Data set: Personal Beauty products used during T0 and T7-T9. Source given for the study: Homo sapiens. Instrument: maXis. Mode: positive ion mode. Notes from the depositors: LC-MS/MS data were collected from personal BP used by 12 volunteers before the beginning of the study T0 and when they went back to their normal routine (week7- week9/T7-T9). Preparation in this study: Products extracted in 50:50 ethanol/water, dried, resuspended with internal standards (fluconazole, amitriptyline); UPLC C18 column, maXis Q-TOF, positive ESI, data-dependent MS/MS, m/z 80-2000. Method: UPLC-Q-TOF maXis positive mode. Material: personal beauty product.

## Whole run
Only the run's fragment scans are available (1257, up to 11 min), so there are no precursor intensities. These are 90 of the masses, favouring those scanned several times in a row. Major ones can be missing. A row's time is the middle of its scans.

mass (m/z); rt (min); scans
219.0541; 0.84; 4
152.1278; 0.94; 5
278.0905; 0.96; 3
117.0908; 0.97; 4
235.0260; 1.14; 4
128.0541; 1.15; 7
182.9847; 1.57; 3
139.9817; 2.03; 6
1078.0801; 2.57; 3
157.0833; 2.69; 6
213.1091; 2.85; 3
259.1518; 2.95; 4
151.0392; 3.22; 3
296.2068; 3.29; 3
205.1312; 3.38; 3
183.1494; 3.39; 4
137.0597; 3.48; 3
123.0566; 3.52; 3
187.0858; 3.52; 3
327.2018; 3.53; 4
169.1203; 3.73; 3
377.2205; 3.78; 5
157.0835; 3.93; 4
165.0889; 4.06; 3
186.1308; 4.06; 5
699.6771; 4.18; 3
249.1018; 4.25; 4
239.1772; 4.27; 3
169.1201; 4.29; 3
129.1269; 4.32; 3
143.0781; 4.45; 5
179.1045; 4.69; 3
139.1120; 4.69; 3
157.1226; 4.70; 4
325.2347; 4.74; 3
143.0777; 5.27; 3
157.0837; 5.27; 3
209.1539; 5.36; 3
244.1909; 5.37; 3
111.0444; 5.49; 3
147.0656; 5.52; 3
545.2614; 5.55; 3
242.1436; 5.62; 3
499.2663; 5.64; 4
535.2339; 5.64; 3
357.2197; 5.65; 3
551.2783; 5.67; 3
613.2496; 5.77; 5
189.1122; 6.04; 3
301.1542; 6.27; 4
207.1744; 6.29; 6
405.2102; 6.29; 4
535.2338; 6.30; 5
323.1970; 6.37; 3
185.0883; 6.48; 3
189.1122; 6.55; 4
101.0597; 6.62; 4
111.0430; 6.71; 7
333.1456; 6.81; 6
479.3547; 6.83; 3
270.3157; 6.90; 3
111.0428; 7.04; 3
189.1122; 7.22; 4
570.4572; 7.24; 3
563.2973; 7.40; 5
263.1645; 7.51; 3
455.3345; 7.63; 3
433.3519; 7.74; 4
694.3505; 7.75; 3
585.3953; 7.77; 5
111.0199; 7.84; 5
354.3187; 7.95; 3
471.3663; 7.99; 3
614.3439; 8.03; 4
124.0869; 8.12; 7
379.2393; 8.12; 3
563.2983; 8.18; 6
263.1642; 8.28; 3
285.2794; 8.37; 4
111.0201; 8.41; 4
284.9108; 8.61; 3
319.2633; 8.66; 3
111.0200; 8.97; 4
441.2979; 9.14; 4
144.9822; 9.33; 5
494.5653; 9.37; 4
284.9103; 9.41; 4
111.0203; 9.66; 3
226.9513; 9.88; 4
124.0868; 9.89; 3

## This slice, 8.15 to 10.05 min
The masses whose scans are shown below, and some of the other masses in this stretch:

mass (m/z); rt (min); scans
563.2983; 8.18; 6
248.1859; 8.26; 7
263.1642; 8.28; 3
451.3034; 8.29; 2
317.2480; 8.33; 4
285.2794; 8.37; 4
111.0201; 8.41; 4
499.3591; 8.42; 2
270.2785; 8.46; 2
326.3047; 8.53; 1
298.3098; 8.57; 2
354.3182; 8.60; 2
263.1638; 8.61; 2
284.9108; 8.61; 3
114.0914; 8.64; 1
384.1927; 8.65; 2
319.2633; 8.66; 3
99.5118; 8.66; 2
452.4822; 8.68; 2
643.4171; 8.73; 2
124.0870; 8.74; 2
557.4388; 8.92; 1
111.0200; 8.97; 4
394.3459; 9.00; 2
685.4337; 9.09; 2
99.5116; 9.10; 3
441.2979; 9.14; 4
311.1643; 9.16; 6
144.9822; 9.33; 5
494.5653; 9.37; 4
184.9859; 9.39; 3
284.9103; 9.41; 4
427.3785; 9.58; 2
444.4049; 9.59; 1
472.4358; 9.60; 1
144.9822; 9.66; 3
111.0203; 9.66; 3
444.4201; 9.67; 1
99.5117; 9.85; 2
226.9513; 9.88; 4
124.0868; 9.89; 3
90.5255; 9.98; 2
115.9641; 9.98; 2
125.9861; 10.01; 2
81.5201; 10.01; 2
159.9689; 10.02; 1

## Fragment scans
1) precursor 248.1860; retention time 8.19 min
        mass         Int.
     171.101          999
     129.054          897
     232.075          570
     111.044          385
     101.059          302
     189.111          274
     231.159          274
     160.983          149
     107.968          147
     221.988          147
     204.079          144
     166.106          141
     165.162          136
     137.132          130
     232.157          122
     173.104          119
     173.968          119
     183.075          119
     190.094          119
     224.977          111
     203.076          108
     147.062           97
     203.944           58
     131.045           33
Composition C12H26NO4+; not identified further. Confidence 0.96.
Peaks:
m/z 101.059 C5H9O2+ loss of C7H17NO2
m/z 111.044 C6H7O2+
m/z 129.054 C6H9O3+
m/z 137.132 C10H17+
m/z 166.106 C6H16NO4+ loss of C6H10
m/z 171.101 C9H15O3+
m/z 189.111 C9H17O4+ loss of C3H9N
m/z 231.159 C12H23O4+ loss of NH3
Possible structures for C12H22O4 [M+NH4]+ (probability):
Diisopropyl adipate, CC(C)OC(=O)CCCCC(=O)OC(C)C, p=38%
not listed, p=62%

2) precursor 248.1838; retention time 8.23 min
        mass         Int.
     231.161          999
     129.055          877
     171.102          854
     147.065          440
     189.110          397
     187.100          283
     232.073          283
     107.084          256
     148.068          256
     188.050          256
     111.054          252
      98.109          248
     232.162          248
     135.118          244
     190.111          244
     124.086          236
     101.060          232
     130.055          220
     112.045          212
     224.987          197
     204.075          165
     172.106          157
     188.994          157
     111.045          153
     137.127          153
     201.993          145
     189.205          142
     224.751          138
Composition C12H26NO4+; not identified further. A better scan would help confirm this.

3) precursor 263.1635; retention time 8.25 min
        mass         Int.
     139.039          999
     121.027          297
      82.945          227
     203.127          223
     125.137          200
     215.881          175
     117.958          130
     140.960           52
Tentative composition C16H23O3+. A better scan would help confirm this. Confidence 0.69.
Peaks:
m/z 121.027 C7H5O2+ loss of C9H18O
m/z 139.039 C7H7O3+ loss of C9H16

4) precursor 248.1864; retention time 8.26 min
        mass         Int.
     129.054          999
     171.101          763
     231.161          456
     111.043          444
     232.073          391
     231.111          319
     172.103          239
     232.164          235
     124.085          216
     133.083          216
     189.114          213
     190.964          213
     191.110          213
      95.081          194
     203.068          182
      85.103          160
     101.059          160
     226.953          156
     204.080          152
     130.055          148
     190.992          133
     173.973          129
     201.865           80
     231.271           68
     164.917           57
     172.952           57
Composition C12H26NO4+; not identified further. Much of the strong signal is not assigned to this ion.

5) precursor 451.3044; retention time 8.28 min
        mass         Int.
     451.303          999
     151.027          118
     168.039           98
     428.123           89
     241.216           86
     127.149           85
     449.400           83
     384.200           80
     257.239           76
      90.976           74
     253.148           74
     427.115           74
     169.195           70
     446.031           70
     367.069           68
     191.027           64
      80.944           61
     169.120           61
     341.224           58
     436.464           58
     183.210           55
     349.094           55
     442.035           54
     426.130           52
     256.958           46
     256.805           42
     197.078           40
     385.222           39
Low-mass fragments fit 169.195 C12H25+, 168.039 C6H6N3O3+, 127.149 C9H19+. Formula: undetermined. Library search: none.

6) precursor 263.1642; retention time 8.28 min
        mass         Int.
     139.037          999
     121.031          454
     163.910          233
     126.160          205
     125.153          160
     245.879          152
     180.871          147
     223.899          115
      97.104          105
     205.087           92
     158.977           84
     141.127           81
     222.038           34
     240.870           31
Tentative composition C16H23O3+. Much of the strong signal is not assigned to this ion.

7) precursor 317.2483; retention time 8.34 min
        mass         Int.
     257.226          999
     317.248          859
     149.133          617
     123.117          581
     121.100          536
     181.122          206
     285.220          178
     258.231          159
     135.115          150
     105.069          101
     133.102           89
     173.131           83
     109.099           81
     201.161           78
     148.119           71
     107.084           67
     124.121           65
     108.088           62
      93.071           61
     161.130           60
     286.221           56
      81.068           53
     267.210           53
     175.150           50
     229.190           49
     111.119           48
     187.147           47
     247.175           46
Composition C21H33O2+; not identified further. Confidence 1.00.
Peaks:
m/z 93.071 C7H9+
m/z 105.069 C8H9+
m/z 107.084 C8H11+
m/z 121.100 C9H13+ loss of C12H20O2
m/z 123.117 C9H15+ loss of C12H18O2
m/z 133.102 C10H13+ loss of C11H20O2
m/z 149.133 C11H17+ loss of C10H16O2
m/z 173.131 C13H17+ loss of C8H16O2
m/z 181.122 C11H17O2+ loss of C10H16
m/z 187.147 C14H19+ loss of C7H14O2
m/z 257.226 C19H29+ loss of C2H4O2
m/z 267.210 C20H27+
m/z 285.220 C20H29O+ loss of CH4O
m/z 317.248 precursor

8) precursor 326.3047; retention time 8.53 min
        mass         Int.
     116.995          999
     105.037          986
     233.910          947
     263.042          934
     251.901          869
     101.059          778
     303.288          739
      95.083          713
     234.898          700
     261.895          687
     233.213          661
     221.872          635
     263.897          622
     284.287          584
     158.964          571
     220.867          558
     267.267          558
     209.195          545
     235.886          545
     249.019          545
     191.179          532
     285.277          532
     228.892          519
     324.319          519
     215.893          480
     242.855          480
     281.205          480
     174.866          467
Tentative composition C20H40NO2+. Much of the strong signal is not assigned to this ion.

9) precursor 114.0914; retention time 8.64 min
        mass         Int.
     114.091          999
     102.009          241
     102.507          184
Tentative composition C6H12NO+. Possibly formed in the source.

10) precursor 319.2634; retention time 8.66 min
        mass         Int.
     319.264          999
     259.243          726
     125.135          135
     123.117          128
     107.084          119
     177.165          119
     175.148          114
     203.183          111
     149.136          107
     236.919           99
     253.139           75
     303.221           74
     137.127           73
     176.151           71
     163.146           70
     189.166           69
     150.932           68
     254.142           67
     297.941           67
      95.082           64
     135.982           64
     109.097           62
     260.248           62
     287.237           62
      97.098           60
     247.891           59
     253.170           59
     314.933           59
Composition C21H35O2+; not identified further. Confidence 0.97.
Peaks:
m/z 107.084 C8H11+
m/z 123.117 C9H15+ loss of C12H20O2
m/z 175.148 C13H19+ loss of C8H16O2
m/z 177.165 C13H21+ loss of C8H14O2
m/z 259.243 C19H31+ loss of C2H4O2
m/z 287.237 C20H31O+ loss of CH4O
m/z 319.264 precursor
Possible structures for C21H34O2 [M+H]+ (probability):
COC(=O)C1(C)CCCC2(C)C3CCC(C(C)C)CC3=CCC12, p=20%
CCC1(C)CCC2C(=CCC3C(C)(C(=O)OC)CCCC23C)C1, p=15%
COC(=O)C1(C)CCC(C)C2C3CCC(C(C)C)CC3=CCC21, p=4%
not listed, p=61%

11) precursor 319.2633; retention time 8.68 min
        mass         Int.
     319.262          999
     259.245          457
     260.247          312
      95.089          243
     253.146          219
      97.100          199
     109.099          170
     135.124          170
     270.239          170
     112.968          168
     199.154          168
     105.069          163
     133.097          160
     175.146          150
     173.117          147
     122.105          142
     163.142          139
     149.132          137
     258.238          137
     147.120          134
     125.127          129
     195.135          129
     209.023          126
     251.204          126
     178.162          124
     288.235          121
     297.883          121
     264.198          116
Tentative composition C21H35O2+. Much of the strong signal is not assigned to this ion.

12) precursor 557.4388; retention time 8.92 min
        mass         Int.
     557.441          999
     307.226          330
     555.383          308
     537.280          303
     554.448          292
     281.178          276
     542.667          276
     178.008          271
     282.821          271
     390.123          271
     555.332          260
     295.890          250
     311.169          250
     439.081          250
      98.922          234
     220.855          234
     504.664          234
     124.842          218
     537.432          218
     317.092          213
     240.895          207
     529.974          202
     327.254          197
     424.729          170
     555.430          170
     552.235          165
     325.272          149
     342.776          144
Tentative composition C30H62NaO7+. This ion alone may not settle the call. Much of the strong signal is not assigned to this ion.

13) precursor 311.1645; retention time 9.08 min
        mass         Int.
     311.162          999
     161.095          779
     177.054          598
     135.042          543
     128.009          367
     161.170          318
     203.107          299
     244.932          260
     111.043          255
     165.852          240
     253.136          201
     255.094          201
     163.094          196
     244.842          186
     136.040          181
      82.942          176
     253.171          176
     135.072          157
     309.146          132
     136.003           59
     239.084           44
Tentatively Avobenzone, COc1ccc(C(=O)CC(=O)c2ccc(C(C)(C)C)cc2)cc1 (C20H22O3, [M+H]+).

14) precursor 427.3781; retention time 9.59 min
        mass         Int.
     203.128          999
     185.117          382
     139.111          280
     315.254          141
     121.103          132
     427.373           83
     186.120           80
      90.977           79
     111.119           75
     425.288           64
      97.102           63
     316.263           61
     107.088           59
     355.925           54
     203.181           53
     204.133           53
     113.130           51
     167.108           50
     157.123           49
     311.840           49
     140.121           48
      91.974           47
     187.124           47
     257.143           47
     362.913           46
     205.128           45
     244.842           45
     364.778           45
Ion C26H51O4+, likely [M+H]+ of C26H50O4; structure open. Confidence 0.92. Likely class: Fatty Acyls.
Peaks:
m/z 97.102 C7H13+
m/z 139.111 C9H15O+
m/z 157.123 C9H17O2+
m/z 185.117 C10H17O3+
m/z 203.128 C10H19O4+
m/z 203.181 C15H23+
m/z 315.254 C18H35O4+ loss of C8H16
Possible structures for C26H50O4 [M+H]+ (probability):
bis (2ethylhexyl) sebacate, CCCCC(CC)COC(=O)CCCCCCCCC(=O)OCC(CC)CCCC, p=23%
Dioctyl sebacate, CCCCCCCCOC(=O)CCCCCCCCC(=O)OCCCCCCCC, p=9%
10-O-(2-ethylhexyl) 1-O-octyl decanedioate, CCCCCCCCOC(=O)CCCCCCCCC(=O)OCC(CC)CCCC, p=5%
bis(6-methylheptyl) decanedioate, CC(C)CCCCCOC(=O)CCCCCCCCC(=O)OCCCCCC(C)C, p=4%
not listed, p=59%

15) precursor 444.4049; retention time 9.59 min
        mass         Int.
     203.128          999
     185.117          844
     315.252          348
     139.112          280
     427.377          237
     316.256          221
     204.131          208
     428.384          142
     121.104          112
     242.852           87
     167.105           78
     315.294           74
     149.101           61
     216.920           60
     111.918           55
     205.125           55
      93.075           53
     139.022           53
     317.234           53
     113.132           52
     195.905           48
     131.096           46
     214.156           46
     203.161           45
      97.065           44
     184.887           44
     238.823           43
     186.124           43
Comes out with scan 14, and the two masses fit one molecule, C26H50O4, as [M+H]+ there and [M+NH4]+ here. The ion is then C26H54NO4+.
Peaks:
m/z 97.065 C6H9O+
m/z 113.132 C8H17+
m/z 139.112 C9H15O+
m/z 167.105 C10H15O2+
m/z 185.117 C10H17O3+
m/z 203.128 C10H19O4+
m/z 315.252 C18H35O4+ loss of C8H19N
m/z 427.377 C26H51O4+ loss of NH3
Possible structures for C26H50O4 [M+NH4]+ (probability):
Dioctyl sebacate, CCCCCCCCOC(=O)CCCCCCCCC(=O)OCCCCCCCC, p=7%
bis (2ethylhexyl) sebacate, CCCCC(CC)COC(=O)CCCCCCCCC(=O)OCC(CC)CCCC, p=6%
dioctan-2-yl decanedioate, CCCCCCC(C)OC(=O)CCCCCCCCC(=O)OC(C)CCCCCC, p=3%
not listed, p=84%

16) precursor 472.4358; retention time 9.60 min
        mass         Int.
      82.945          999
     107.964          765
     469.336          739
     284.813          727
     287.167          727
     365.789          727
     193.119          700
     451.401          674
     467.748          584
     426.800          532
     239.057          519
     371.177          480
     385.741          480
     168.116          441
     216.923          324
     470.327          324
Tentative composition C28H58NO4+. This ion alone may not settle the call. Much of the strong signal is not assigned to this ion.

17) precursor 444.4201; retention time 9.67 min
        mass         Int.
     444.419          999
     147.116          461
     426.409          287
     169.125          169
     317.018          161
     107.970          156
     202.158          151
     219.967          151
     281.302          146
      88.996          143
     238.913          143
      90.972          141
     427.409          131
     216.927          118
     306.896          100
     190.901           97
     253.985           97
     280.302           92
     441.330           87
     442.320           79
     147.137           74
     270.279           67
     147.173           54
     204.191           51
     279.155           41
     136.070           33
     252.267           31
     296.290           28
Tentative composition C30H54NO+.

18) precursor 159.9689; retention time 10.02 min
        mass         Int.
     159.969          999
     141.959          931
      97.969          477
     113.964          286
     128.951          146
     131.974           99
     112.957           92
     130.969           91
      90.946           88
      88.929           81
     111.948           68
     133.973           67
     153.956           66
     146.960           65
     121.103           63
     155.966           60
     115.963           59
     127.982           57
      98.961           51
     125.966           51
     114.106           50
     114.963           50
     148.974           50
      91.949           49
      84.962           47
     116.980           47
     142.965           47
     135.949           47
Likely inorganic or metal-containing ion. Confidence 0.80.

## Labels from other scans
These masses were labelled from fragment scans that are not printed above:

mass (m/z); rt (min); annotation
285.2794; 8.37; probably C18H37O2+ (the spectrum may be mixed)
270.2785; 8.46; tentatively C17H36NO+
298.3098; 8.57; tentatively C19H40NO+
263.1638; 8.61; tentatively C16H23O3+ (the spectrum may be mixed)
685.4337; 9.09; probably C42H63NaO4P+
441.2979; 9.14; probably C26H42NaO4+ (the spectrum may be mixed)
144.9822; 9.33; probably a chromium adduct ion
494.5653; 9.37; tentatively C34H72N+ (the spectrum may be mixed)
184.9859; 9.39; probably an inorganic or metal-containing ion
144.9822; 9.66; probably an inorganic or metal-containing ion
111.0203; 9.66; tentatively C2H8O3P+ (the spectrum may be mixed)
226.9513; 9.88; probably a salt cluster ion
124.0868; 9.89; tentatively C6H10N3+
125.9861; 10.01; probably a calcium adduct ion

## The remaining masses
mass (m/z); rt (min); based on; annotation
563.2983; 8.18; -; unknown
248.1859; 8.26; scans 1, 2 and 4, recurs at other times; C12H26NO4+ (perhaps background, or a peak's tail)
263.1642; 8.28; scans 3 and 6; tentatively C16H23O3+
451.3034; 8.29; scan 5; unknown
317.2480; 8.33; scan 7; C21H33O2+
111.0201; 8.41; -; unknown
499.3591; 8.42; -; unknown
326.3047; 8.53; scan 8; tentatively C20H40NO2+ (the spectrum may be mixed)
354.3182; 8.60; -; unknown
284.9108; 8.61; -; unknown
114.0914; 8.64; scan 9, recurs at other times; tentatively C6H12NO+ (perhaps background, or a peak's tail)
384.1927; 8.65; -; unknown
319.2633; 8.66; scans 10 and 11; C21H35O2+
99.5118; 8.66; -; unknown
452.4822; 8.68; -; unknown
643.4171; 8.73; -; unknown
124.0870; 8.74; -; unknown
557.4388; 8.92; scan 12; tentatively C30H62NaO7+ (the spectrum may be mixed)
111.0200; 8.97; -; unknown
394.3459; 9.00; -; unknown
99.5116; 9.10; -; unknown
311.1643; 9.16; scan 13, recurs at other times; tentatively Avobenzone, C20H22O3 [M+H]+ (perhaps background, or a peak's tail)
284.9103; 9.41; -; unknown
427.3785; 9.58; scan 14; probably C26H50O4 [M+H]+
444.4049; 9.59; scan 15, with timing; probably [M+NH4]+ of the molecule that gives 427.3785 (C26H50O4)
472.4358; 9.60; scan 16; tentatively C28H58NO4+ (the spectrum may be mixed)
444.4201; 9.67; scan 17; tentatively C30H54NO+
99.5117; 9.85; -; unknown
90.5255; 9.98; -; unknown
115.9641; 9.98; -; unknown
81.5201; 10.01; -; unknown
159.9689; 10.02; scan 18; probably an inorganic or metal-containing ion

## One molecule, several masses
- At 9.58 min, 2 masses probably come from one molecule, C26H50O4: 427.3785 [M+H]+ and 444.4049 [M+NH4]+.